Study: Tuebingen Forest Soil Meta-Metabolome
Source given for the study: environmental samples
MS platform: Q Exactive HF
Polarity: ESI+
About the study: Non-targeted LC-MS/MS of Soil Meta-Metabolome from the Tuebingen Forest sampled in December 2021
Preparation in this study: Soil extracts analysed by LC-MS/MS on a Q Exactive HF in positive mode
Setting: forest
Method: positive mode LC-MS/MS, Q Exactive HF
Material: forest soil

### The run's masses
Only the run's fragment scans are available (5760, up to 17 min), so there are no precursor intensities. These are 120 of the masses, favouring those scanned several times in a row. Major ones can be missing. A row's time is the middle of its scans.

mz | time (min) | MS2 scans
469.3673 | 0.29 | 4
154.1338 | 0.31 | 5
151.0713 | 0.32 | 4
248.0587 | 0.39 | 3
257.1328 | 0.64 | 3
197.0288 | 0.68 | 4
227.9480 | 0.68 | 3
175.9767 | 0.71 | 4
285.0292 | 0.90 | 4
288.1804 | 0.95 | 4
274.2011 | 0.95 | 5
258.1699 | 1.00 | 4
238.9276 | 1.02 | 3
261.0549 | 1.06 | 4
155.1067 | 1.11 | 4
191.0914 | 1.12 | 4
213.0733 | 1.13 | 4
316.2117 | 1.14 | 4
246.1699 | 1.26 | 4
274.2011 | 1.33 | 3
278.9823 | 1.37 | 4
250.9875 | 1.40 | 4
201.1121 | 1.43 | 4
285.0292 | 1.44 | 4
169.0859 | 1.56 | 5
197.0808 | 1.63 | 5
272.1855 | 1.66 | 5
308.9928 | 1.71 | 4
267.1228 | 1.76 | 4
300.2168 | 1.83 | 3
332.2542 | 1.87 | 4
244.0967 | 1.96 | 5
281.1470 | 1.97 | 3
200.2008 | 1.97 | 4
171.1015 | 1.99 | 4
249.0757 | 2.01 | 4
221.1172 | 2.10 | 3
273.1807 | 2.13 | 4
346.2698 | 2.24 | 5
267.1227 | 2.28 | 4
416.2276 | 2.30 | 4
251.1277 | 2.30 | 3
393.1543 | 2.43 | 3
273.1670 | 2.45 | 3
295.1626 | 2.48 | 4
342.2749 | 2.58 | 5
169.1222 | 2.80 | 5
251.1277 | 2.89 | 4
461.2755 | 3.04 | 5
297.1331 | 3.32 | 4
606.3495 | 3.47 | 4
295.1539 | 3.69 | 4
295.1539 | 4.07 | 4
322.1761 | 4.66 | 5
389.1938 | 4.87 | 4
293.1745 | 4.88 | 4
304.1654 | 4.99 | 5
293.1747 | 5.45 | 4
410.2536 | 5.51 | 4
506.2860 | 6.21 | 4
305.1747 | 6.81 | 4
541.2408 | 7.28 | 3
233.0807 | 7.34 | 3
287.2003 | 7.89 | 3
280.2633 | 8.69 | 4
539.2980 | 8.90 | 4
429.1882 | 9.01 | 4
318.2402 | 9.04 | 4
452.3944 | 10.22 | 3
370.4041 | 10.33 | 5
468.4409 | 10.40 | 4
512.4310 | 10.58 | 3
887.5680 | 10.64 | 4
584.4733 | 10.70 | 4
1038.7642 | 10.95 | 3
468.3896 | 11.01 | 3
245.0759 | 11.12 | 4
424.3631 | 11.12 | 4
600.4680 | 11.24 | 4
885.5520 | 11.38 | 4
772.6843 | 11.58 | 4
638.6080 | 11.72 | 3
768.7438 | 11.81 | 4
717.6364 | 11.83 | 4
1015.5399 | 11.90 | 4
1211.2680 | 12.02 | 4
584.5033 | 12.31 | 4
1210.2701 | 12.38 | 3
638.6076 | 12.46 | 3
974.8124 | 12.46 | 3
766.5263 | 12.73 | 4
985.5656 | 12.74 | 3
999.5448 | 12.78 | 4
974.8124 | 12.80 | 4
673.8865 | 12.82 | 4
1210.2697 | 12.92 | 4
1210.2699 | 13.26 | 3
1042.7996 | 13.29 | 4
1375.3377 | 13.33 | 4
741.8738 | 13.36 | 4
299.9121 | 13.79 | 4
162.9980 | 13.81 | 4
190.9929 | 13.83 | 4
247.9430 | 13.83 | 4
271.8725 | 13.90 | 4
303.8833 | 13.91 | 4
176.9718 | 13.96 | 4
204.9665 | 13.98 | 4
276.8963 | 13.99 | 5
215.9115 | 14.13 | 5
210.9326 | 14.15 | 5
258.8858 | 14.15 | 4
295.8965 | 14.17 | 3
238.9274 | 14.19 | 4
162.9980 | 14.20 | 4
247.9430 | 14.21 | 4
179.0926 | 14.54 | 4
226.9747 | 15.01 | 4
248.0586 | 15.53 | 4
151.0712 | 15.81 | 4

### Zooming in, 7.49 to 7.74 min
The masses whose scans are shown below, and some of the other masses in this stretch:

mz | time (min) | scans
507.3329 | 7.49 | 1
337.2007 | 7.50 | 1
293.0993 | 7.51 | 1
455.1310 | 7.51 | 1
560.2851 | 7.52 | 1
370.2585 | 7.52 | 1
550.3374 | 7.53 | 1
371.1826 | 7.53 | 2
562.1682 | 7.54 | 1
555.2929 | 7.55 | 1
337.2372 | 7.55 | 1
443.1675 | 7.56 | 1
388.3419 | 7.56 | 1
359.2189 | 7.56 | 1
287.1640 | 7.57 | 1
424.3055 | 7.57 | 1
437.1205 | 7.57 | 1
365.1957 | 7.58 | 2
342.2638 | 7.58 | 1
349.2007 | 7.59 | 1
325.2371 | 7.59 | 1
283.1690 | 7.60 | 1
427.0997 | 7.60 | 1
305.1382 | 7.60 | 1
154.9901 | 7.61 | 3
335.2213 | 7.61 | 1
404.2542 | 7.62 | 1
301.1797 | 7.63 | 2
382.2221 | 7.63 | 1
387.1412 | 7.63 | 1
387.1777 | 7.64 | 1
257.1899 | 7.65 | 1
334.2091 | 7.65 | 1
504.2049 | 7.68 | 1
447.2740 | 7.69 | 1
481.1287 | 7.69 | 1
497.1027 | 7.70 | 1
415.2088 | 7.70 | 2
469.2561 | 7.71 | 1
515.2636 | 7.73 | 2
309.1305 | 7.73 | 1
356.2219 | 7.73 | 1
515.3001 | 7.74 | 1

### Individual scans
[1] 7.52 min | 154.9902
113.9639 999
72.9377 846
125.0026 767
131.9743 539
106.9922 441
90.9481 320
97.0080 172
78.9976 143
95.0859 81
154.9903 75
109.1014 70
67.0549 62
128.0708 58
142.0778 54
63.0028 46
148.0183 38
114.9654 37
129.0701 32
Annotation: Probably not a sample metabolite as such: iron adduct ion, FeC4H7N2O+.

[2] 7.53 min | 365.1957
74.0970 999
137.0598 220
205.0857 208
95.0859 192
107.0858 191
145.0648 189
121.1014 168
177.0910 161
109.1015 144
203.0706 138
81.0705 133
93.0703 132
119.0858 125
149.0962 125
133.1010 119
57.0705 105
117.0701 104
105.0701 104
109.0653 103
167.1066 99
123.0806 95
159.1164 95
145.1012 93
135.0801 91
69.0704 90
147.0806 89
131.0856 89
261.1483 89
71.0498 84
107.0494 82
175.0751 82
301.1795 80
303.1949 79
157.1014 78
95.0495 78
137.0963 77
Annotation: Likely formula C20H28O6 ([M+H]+, ion C20H29O6+).
Peak assignments:
- 57.0705 C4H9+
- 69.0704 C5H9+
- 71.0498 C4H7O+
- 81.0705 C6H9+
- 93.0703 C7H9+
- 95.0495 C6H7O+
- 95.0859 C7H11+
- 105.0701 C8H9+
- 107.0494 C7H7O+
- 107.0858 C8H11+
- 109.0653 C7H9O+
- 109.1015 C8H13+
- 117.0701 C9H9+
- 119.0858 C9H11+
- 137.0598 C8H9O2+
- 137.0963 C9H13O+
- 145.0648 C10H9O+
- 157.1014 C12H13+
- 167.1066 C10H15O2+
- 175.0751 C11H11O2+
- 177.0910 C11H13O2+
- 203.0706 C12H11O3+
- 205.0857 C12H13O3+
- 261.1483 C16H21O3+

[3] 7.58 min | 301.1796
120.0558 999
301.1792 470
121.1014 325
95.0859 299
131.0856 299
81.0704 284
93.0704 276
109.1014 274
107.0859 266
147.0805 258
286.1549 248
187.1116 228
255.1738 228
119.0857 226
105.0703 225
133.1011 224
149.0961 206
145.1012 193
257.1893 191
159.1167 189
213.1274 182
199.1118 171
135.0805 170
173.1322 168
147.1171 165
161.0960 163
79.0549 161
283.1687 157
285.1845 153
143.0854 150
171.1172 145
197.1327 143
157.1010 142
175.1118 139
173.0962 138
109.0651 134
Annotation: The ion is C19H25O3+.
Peak assignments:
- 79.0549 C6H7+
- 81.0704 C6H9+
- 93.0704 C7H9+
- 95.0859 C7H11+
- 105.0703 C8H9+
- 107.0859 C8H11+
- 109.0651 C7H9O+
- 109.1014 C8H13+
- 119.0857 C9H11+
- 143.0854 C11H11+
- 147.1171 C11H15+
- 157.1010 C12H13+
- 161.0960 C11H13O+
- 171.1172 C13H15+
- 173.0962 C12H13O+
- 173.1322 C13H17+
- 175.1118 C12H15O+
- 187.1116 C13H15O+
- 197.1327 C15H17+
- 199.1118 C14H15O+
- 213.1274 C15H17O+ (loss of C4H8O2)
- 301.1792 precursor

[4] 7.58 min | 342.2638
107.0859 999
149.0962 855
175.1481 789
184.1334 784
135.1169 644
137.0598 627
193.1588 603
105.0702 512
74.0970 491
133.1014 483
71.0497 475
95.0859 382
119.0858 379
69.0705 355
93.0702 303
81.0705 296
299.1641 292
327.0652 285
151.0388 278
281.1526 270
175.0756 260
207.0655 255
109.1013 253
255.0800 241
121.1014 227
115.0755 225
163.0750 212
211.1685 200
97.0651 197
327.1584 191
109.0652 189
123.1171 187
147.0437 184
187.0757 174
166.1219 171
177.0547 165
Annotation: Ion formula probably C19H36NO4+.
Peak assignments:
- 69.0705 C5H9+
- 71.0497 C4H7O+
- 74.0970 C4H12N+
- 81.0705 C6H9+
- 93.0702 C7H9+
- 95.0859 C7H11+
- 97.0651 C6H9O+
- 105.0702 C8H9+
- 107.0859 C8H11+
- 109.0652 C7H9O+
- 109.1013 C8H13+
- 115.0755 C6H11O2+
- 119.0858 C9H11+
- 123.1171 C9H15+
- 135.1169 C10H15+
- 137.0598 C8H9O2+
- 147.0437 C9H7O2+
- 151.0388 C8H7O3+
- 163.0750 C10H11O2+
- 175.0756 C11H11O2+
- 175.1481 C13H19+
- 184.1334 C10H18NO2+
- 193.1588 C13H21O+

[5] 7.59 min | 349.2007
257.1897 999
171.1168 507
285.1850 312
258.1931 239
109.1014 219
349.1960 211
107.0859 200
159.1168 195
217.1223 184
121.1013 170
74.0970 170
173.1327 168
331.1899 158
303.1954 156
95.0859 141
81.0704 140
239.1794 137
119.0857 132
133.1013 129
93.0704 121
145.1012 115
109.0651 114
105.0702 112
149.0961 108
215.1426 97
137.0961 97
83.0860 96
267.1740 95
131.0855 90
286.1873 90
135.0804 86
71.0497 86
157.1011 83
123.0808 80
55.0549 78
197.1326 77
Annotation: Likely formula C20H28O5 ([M+H]+, ion C20H29O5+).
Peak assignments:
- 55.0549 C4H7+
- 71.0497 C4H7O+
- 81.0704 C6H9+
- 83.0860 C6H11+
- 93.0704 C7H9+
- 95.0859 C7H11+
- 105.0702 C8H9+
- 107.0859 C8H11+
- 109.0651 C7H9O+
- 109.1014 C8H13+
- 119.0857 C9H11+
- 137.0961 C9H13O+
- 157.1011 C12H13+
- 171.1168 C13H15+
- 173.1327 C13H17+
- 197.1326 C15H17+
- 215.1426 C15H19O+
- 217.1223 C14H17O2+
- 239.1794 C18H23+
- 257.1897 C18H25O+ (loss of C2H4O4)
- 285.1850 C19H25O2+ (loss of CH2O2 + H2O)
- 303.1954 C19H27O3+ (loss of CH2O2)
Candidates for C20H28O5 [M+H]+, with the chance of each:
- Gibberellin A53, C=C1CC23CC1(O)CCC2C1(C)CCCC(C)(C(=O)O)C1C3C(=O)O (6%)
- Gibberellin A14, C=C1CC23CC1CCC2C1(C)CCC(O)C(C)(C(=O)O)C1C3C(=O)O (5%)
- something else (89%)

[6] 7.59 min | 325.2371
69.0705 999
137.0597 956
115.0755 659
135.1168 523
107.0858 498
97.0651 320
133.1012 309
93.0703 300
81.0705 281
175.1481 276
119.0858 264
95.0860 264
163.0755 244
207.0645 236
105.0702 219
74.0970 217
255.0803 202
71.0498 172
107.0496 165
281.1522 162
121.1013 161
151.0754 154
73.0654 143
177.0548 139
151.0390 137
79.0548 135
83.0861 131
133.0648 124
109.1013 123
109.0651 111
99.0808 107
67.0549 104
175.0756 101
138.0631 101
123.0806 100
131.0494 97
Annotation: Likely formula C19H32O4 ([M+H]+, ion C19H33O4+).
Peak assignments:
- 67.0549 C5H7+
- 69.0705 C5H9+
- 71.0498 C4H7O+
- 73.0654 C4H9O+
- 79.0548 C6H7+
- 81.0705 C6H9+
- 83.0861 C6H11+
- 93.0703 C7H9+
- 95.0860 C7H11+
- 97.0651 C6H9O+
- 99.0808 C6H11O+
- 105.0702 C8H9+
- 107.0496 C7H7O+
- 107.0858 C8H11+
- 109.0651 C7H9O+
- 109.1013 C8H13+
- 115.0755 C6H11O2+
- 119.0858 C9H11+
- 131.0494 C9H7O+
- 133.0648 C9H9O+
- 135.1168 C10H15+
- 137.0597 C8H9O2+
- 151.0390 C8H7O3+
- 151.0754 C9H11O2+
- 163.0755 C10H11O2+
- 175.0756 C11H11O2+
- 175.1481 C13H19+

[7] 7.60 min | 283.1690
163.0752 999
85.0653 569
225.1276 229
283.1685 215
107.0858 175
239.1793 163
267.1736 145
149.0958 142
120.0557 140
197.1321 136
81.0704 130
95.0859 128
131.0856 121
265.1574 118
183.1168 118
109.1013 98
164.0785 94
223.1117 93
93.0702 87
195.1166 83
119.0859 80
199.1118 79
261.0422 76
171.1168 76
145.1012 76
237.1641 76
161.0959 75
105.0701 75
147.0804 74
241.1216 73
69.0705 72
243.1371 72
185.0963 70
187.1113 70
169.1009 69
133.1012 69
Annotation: The ion is C19H23O2+.
Peak assignments:
- 69.0705 C5H9+
- 81.0704 C6H9+
- 85.0653 C5H9O+
- 93.0702 C7H9+
- 95.0859 C7H11+
- 105.0701 C8H9+
- 107.0858 C8H11+
- 109.1013 C8H13+
- 119.0859 C9H11+
- 161.0959 C11H13O+
- 163.0752 C10H11O2+
- 169.1009 C13H13+
- 171.1168 C13H15+
- 183.1168 C14H15+
- 185.0963 C13H13O+ (loss of C6H10O)
- 187.1113 C13H15O+ (loss of C6H8O)
- 195.1166 C15H15+ (loss of C4H8O2)
- 197.1321 C15H17+ (loss of C4H6O2)
- 199.1118 C14H15O+ (loss of C5H8O)
- 223.1117 C16H15O+ (loss of C3H8O)
- 225.1276 C16H17O+ (loss of C3H6O)
- 237.1641 C18H21+ (loss of CH2O2)
- 239.1793 C18H23+ (loss of CO2)
- 283.1685 precursor

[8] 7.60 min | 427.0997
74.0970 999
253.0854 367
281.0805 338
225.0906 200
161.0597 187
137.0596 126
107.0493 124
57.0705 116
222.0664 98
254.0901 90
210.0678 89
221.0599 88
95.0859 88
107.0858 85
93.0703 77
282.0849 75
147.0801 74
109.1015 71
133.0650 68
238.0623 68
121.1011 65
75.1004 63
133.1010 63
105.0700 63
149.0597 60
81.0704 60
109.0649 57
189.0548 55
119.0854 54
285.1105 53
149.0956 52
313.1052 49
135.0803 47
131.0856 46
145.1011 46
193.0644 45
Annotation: Ion formula probably C20H20NaO9+.

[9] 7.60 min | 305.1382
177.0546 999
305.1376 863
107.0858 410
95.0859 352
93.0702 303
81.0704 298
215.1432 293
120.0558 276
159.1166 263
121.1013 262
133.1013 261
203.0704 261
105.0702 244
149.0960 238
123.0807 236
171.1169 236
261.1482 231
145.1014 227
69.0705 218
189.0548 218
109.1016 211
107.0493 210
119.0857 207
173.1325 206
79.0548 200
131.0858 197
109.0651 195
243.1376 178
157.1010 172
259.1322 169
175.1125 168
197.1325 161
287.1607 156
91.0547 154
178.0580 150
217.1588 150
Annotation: The ion is C17H21O5+.
Peak assignments:
- 69.0705 C5H9+
- 79.0548 C6H7+
- 81.0704 C6H9+
- 91.0547 C7H7+
- 93.0702 C7H9+
- 95.0859 C7H11+
- 105.0702 C8H9+
- 107.0493 C7H7O+
- 107.0858 C8H11+
- 109.0651 C7H9O+
- 109.1016 C8H13+
- 119.0857 C9H11+
- 157.1010 C12H13+
- 171.1169 C13H15+
- 173.1325 C13H17+
- 175.1125 C12H15O+
- 177.0546 C10H9O3+
- 189.0548 C11H9O3+
- 197.1325 C15H17+
- 203.0704 C12H11O3+
- 215.1432 C15H19O+ (loss of C2H2O4)
- 217.1588 C15H21O+ (loss of C2O4)
- 243.1376 C16H19O2+ (loss of CH2O3)
- 261.1482 C16H21O3+ (loss of CO2)
- 305.1376 precursor

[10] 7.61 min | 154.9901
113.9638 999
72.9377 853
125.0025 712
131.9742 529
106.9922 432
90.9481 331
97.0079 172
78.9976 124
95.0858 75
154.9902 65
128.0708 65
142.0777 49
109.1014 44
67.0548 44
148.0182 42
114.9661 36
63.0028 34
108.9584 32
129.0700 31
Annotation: Probably not a sample metabolite as such: iron adduct ion, FeC4H7N2O+.

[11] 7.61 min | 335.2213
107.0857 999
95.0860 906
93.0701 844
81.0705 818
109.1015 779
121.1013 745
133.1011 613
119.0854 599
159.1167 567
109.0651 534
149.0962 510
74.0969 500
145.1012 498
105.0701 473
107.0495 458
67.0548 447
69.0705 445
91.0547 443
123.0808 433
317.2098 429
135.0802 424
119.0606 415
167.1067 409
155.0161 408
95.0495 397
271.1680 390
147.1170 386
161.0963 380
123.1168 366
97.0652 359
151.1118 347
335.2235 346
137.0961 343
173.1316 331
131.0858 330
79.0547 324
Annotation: Likely formula C20H30O4 ([M+H]+, ion C20H31O4+). This scan alone may not settle the call.
Peak assignments:
- 67.0548 C5H7+
- 69.0705 C5H9+
- 79.0547 C6H7+
- 81.0705 C6H9+
- 91.0547 C7H7+
- 93.0701 C7H9+
- 95.0495 C6H7O+
- 95.0860 C7H11+
- 97.0652 C6H9O+
- 105.0701 C8H9+
- 107.0495 C7H7O+
- 107.0857 C8H11+
- 109.0651 C7H9O+
- 109.1015 C8H13+
- 119.0854 C9H11+
- 123.1168 C9H15+
- 137.0961 C9H13O+
- 147.1170 C11H15+
- 151.1118 C10H15O+
- 161.0963 C11H13O+
- 167.1067 C10H15O2+
- 335.2235 precursor
Candidates for C20H30O4 [M+H]+, with the chance of each:
- C=CC1(C)CC(O)C2(CCC3C(C)(C(=O)O)CCCC3(C)C2=O)C1 (12%)
- CC1(C(=O)O)CCCC2(C)C3CCC4CC3(CCC12)CC4C(=O)O (5%)
- CC(C)C1=CC23CCC4C(C)(C(=O)O)CCCC4(C)C2CC1OO3 (4%)
- CC1C(=O)C23CCC4C(C)(C(=O)O)CCCC4(C)C2(O)CCC1C3 (3%)
- Agathic acid, C=C1CCC2C(C)(C(=O)O)CCCC2(C)C1CCC(C)=CC(=O)O (3%)
- something else (73%)

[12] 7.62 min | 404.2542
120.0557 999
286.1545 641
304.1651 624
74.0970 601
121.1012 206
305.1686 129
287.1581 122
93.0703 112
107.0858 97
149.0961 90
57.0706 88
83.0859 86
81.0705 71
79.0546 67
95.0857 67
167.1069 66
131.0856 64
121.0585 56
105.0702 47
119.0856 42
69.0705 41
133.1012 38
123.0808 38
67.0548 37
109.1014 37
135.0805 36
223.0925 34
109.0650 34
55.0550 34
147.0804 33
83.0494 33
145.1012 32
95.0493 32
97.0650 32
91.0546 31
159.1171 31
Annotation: By mass alone: 120.0557 C6H6N3+, 107.0858 C8H11+, 95.0857 C7H11+, 93.0703 C7H9+, 83.0859 C6H11+, 81.0705 C6H9+, 79.0546 C6H7+, 74.0970 C4H12N+. No formula scored well. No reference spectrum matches.

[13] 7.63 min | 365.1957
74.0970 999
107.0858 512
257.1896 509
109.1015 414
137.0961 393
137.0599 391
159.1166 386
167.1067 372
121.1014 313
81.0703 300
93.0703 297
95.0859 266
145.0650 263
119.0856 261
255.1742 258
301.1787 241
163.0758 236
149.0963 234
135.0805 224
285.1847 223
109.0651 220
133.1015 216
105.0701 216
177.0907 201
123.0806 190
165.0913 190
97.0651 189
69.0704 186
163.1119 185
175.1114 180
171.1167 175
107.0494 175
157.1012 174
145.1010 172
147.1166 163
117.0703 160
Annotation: The ion is C20H29O6+.
Peak assignments:
- 69.0704 C5H9+
- 81.0703 C6H9+
- 93.0703 C7H9+
- 95.0859 C7H11+
- 97.0651 C6H9O+
- 105.0701 C8H9+
- 107.0494 C7H7O+
- 107.0858 C8H11+
- 109.0651 C7H9O+
- 109.1015 C8H13+
- 117.0703 C9H9+
- 119.0856 C9H11+
- 137.0599 C8H9O2+
- 137.0961 C9H13O+
- 145.0650 C10H9O+
- 147.1166 C11H15+
- 157.1012 C12H13+
- 163.0758 C10H11O2+
- 163.1119 C11H15O+
- 165.0913 C10H13O2+
- 167.1067 C10H15O2+
- 171.1167 C13H15+
- 175.1114 C12H15O+
- 177.0907 C11H13O2+
- 255.1742 C18H23O+
- 285.1847 C19H25O2+ (loss of CH4O4)

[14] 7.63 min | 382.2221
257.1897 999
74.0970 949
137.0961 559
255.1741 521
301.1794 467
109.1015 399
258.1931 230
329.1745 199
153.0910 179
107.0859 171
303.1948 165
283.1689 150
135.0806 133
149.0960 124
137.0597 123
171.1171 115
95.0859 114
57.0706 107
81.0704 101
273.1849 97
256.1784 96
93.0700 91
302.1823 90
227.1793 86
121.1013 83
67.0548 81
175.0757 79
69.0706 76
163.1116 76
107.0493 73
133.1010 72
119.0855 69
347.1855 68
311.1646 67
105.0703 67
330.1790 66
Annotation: The ion is C20H32NO6+.
Peak assignments:
- 57.0706 C4H9+
- 67.0548 C5H7+
- 69.0706 C5H9+
- 81.0704 C6H9+
- 93.0700 C7H9+
- 95.0859 C7H11+
- 105.0703 C8H9+
- 107.0493 C7H7O+
- 107.0859 C8H11+
- 109.1015 C8H13+
- 119.0855 C9H11+
- 137.0597 C8H9O2+
- 137.0961 C9H13O+
- 153.0910 C9H13O2+
- 163.1116 C11H15O+
- 171.1171 C13H15+
- 175.0757 C11H11O2+
- 227.1793 C17H23+
- 255.1741 C18H23O+
- 257.1897 C18H25O+
- 273.1849 C18H25O2+
- 311.1646 C20H23O3+
- 329.1745 C20H25O4+ (loss of 2 H2O + NH3)
- 347.1855 C20H27O5+ (loss of H2O + NH3)

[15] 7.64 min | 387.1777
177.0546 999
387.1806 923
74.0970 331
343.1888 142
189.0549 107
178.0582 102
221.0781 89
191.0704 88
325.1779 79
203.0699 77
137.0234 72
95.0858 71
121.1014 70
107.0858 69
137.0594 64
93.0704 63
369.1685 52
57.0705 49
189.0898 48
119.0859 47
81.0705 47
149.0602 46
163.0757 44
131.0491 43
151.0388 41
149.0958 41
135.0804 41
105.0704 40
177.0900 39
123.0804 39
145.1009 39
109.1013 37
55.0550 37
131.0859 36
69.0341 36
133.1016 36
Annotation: Ion formula probably C20H28NaO6+.
Peak assignments:
- 57.0705 C4H9+
- 81.0705 C6H9+
- 93.0704 C7H9+
- 95.0858 C7H11+
- 105.0704 C8H9+
- 107.0858 C8H11+
- 119.0859 C9H11+
- 131.0491 C9H7O+
- 137.0234 C7H5O3+
- 137.0594 C8H9O2+
- 149.0602 C9H9O2+
- 151.0388 C8H7O3+
- 163.0757 C10H11O2+
- 177.0546 C10H9O3+
- 189.0549 C11H9O3+
- 189.0898 C10H14NaO2+
- 191.0704 C11H11O3+
- 203.0699 C12H11O3+
- 221.0781 C10H14NaO4+
- 325.1779 C19H26NaO3+ (loss of CH2O3)
- 343.1888 C19H28NaO4+ (loss of CO2)
- 369.1685 C20H26NaO5+ (loss of H2O)
- 387.1806 precursor

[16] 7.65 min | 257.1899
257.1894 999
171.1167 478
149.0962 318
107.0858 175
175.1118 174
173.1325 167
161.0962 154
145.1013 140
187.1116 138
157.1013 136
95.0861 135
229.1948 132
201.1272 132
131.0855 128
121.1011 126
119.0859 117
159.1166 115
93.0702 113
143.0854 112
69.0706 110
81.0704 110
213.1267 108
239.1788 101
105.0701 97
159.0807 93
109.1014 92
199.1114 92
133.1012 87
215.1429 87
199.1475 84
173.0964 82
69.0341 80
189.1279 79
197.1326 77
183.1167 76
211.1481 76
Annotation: The ion is C18H25O+.
Peak assignments:
- 69.0341 C4H5O+
- 69.0706 C5H9+
- 81.0704 C6H9+
- 93.0702 C7H9+
- 95.0861 C7H11+
- 105.0701 C8H9+
- 107.0858 C8H11+
- 109.1014 C8H13+
- 119.0859 C9H11+
- 143.0854 C11H11+
- 157.1013 C12H13+
- 159.0807 C11H11O+ (loss of C7H14)
- 161.0962 C11H13O+ (loss of C7H12)
- 171.1167 C13H15+ (loss of C5H10O)
- 173.0964 C12H13O+ (loss of C6H12)
- 173.1325 C13H17+ (loss of C5H8O)
- 175.1118 C12H15O+ (loss of C6H10)
- 183.1167 C14H15+ (loss of C4H10O)
- 187.1116 C13H15O+ (loss of C5H10)
- 189.1279 C13H17O+ (loss of C5H8)
- 197.1326 C15H17+ (loss of C3H8O)
- 199.1114 C14H15O+ (loss of C4H10)
- 201.1272 C14H17O+ (loss of C4H8)
- 211.1481 C16H19+ (loss of C2H6O)
- 215.1429 C15H19O+ (loss of C3H6)
- 229.1948 C17H25+ (loss of CO)
- 257.1894 precursor

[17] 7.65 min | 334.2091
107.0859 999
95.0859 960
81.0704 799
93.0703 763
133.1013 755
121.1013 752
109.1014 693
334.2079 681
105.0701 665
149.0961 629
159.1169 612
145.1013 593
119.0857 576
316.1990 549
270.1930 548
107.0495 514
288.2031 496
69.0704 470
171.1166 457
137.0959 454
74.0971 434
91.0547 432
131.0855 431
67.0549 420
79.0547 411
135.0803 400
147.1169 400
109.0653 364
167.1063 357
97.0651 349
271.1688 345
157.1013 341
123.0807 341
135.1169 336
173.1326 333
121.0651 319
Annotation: Likely formula C20H28O4 ([M+H]+, ion C20H29O4+). What was isolated is the M+1 isotope of that ion.

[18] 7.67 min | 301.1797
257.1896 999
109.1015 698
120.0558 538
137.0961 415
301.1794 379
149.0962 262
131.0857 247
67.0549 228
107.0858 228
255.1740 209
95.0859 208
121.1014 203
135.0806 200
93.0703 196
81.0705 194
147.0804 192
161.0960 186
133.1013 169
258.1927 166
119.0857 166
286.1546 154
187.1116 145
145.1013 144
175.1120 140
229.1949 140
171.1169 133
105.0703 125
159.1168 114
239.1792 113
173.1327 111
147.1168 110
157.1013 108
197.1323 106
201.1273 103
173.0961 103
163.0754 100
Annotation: The ion is C19H25O3+.
Peak assignments:
- 67.0549 C5H7+
- 81.0705 C6H9+
- 93.0703 C7H9+
- 95.0859 C7H11+
- 105.0703 C8H9+
- 107.0858 C8H11+
- 109.1015 C8H13+
- 119.0857 C9H11+
- 137.0961 C9H13O+
- 147.1168 C11H15+
- 157.1013 C12H13+
- 161.0960 C11H13O+
- 163.0754 C10H11O2+
- 171.1169 C13H15+
- 173.0961 C12H13O+
- 173.1327 C13H17+
- 175.1120 C12H15O+
- 187.1116 C13H15O+
- 197.1323 C15H17+
- 201.1273 C14H17O+
- 229.1949 C17H25+ (loss of C2O3)
- 239.1792 C18H23+ (loss of CH2O3)
- 255.1740 C18H23O+ (loss of CH2O2)
- 301.1794 precursor

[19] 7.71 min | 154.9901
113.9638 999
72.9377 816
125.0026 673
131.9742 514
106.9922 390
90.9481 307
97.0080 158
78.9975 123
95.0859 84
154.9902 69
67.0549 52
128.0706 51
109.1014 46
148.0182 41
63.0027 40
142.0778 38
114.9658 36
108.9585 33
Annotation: Probably not a sample metabolite as such: iron adduct ion, FeC4H7N2O+.

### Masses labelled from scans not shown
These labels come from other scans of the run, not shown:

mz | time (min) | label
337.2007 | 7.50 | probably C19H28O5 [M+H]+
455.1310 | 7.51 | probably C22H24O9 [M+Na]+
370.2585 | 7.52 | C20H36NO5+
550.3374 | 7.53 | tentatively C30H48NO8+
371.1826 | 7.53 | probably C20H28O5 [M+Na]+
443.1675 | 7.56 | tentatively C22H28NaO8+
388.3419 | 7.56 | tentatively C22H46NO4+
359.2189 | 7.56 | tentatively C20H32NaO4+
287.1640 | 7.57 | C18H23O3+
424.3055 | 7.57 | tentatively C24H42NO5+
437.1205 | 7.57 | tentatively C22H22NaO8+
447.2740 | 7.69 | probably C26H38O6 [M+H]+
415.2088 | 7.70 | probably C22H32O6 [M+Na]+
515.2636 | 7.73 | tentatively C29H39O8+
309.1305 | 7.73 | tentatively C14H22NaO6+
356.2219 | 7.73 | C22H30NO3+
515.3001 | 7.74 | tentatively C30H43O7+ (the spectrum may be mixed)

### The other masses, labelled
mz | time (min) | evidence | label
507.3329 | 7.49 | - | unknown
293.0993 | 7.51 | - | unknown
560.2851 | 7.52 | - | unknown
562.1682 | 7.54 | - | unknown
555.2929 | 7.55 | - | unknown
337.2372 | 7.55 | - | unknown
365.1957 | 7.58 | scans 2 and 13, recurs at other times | probably C20H28O6 [M+H]+ (perhaps background, or a peak's tail)
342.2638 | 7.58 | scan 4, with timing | probably [M+NH4]+ of the molecule that gives 325.2371 (C19H32O4)
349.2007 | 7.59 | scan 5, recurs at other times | probably C20H28O5 [M+H]+ (perhaps background, or a peak's tail)
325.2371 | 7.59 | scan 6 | probably C19H32O4 [M+H]+
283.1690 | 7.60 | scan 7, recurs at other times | C19H23O2+ (perhaps background, or a peak's tail)
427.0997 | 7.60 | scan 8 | tentatively C20H20NaO9+
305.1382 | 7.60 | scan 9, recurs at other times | C17H21O5+ (perhaps background, or a peak's tail)
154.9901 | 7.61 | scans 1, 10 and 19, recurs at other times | probably an iron adduct ion (perhaps background, or a peak's tail)
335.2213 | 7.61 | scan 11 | probably C20H30O4 [M+H]+
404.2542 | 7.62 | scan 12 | unknown
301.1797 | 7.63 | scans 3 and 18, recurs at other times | C19H25O3+ (perhaps background, or a peak's tail)
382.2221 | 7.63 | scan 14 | C20H32NO6+
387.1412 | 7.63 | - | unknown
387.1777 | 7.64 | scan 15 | tentatively C20H28NaO6+
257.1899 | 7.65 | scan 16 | C18H25O+
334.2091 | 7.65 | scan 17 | perhaps an isotope peak of C20H29O4+
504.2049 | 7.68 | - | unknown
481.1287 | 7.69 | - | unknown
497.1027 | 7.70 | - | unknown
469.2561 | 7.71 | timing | probably [M+Na]+ of the molecule that gives 447.2740 (C26H38O6)

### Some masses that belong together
- At 7.59 min, 2 masses probably come from one molecule, C19H32O4: 325.2371 [M+H]+ and 342.2638 [M+NH4]+.
- At 7.69 min, 2 masses probably come from one molecule, C26H38O6: 447.2740 [M+H]+ and 469.2561 [M+Na]+.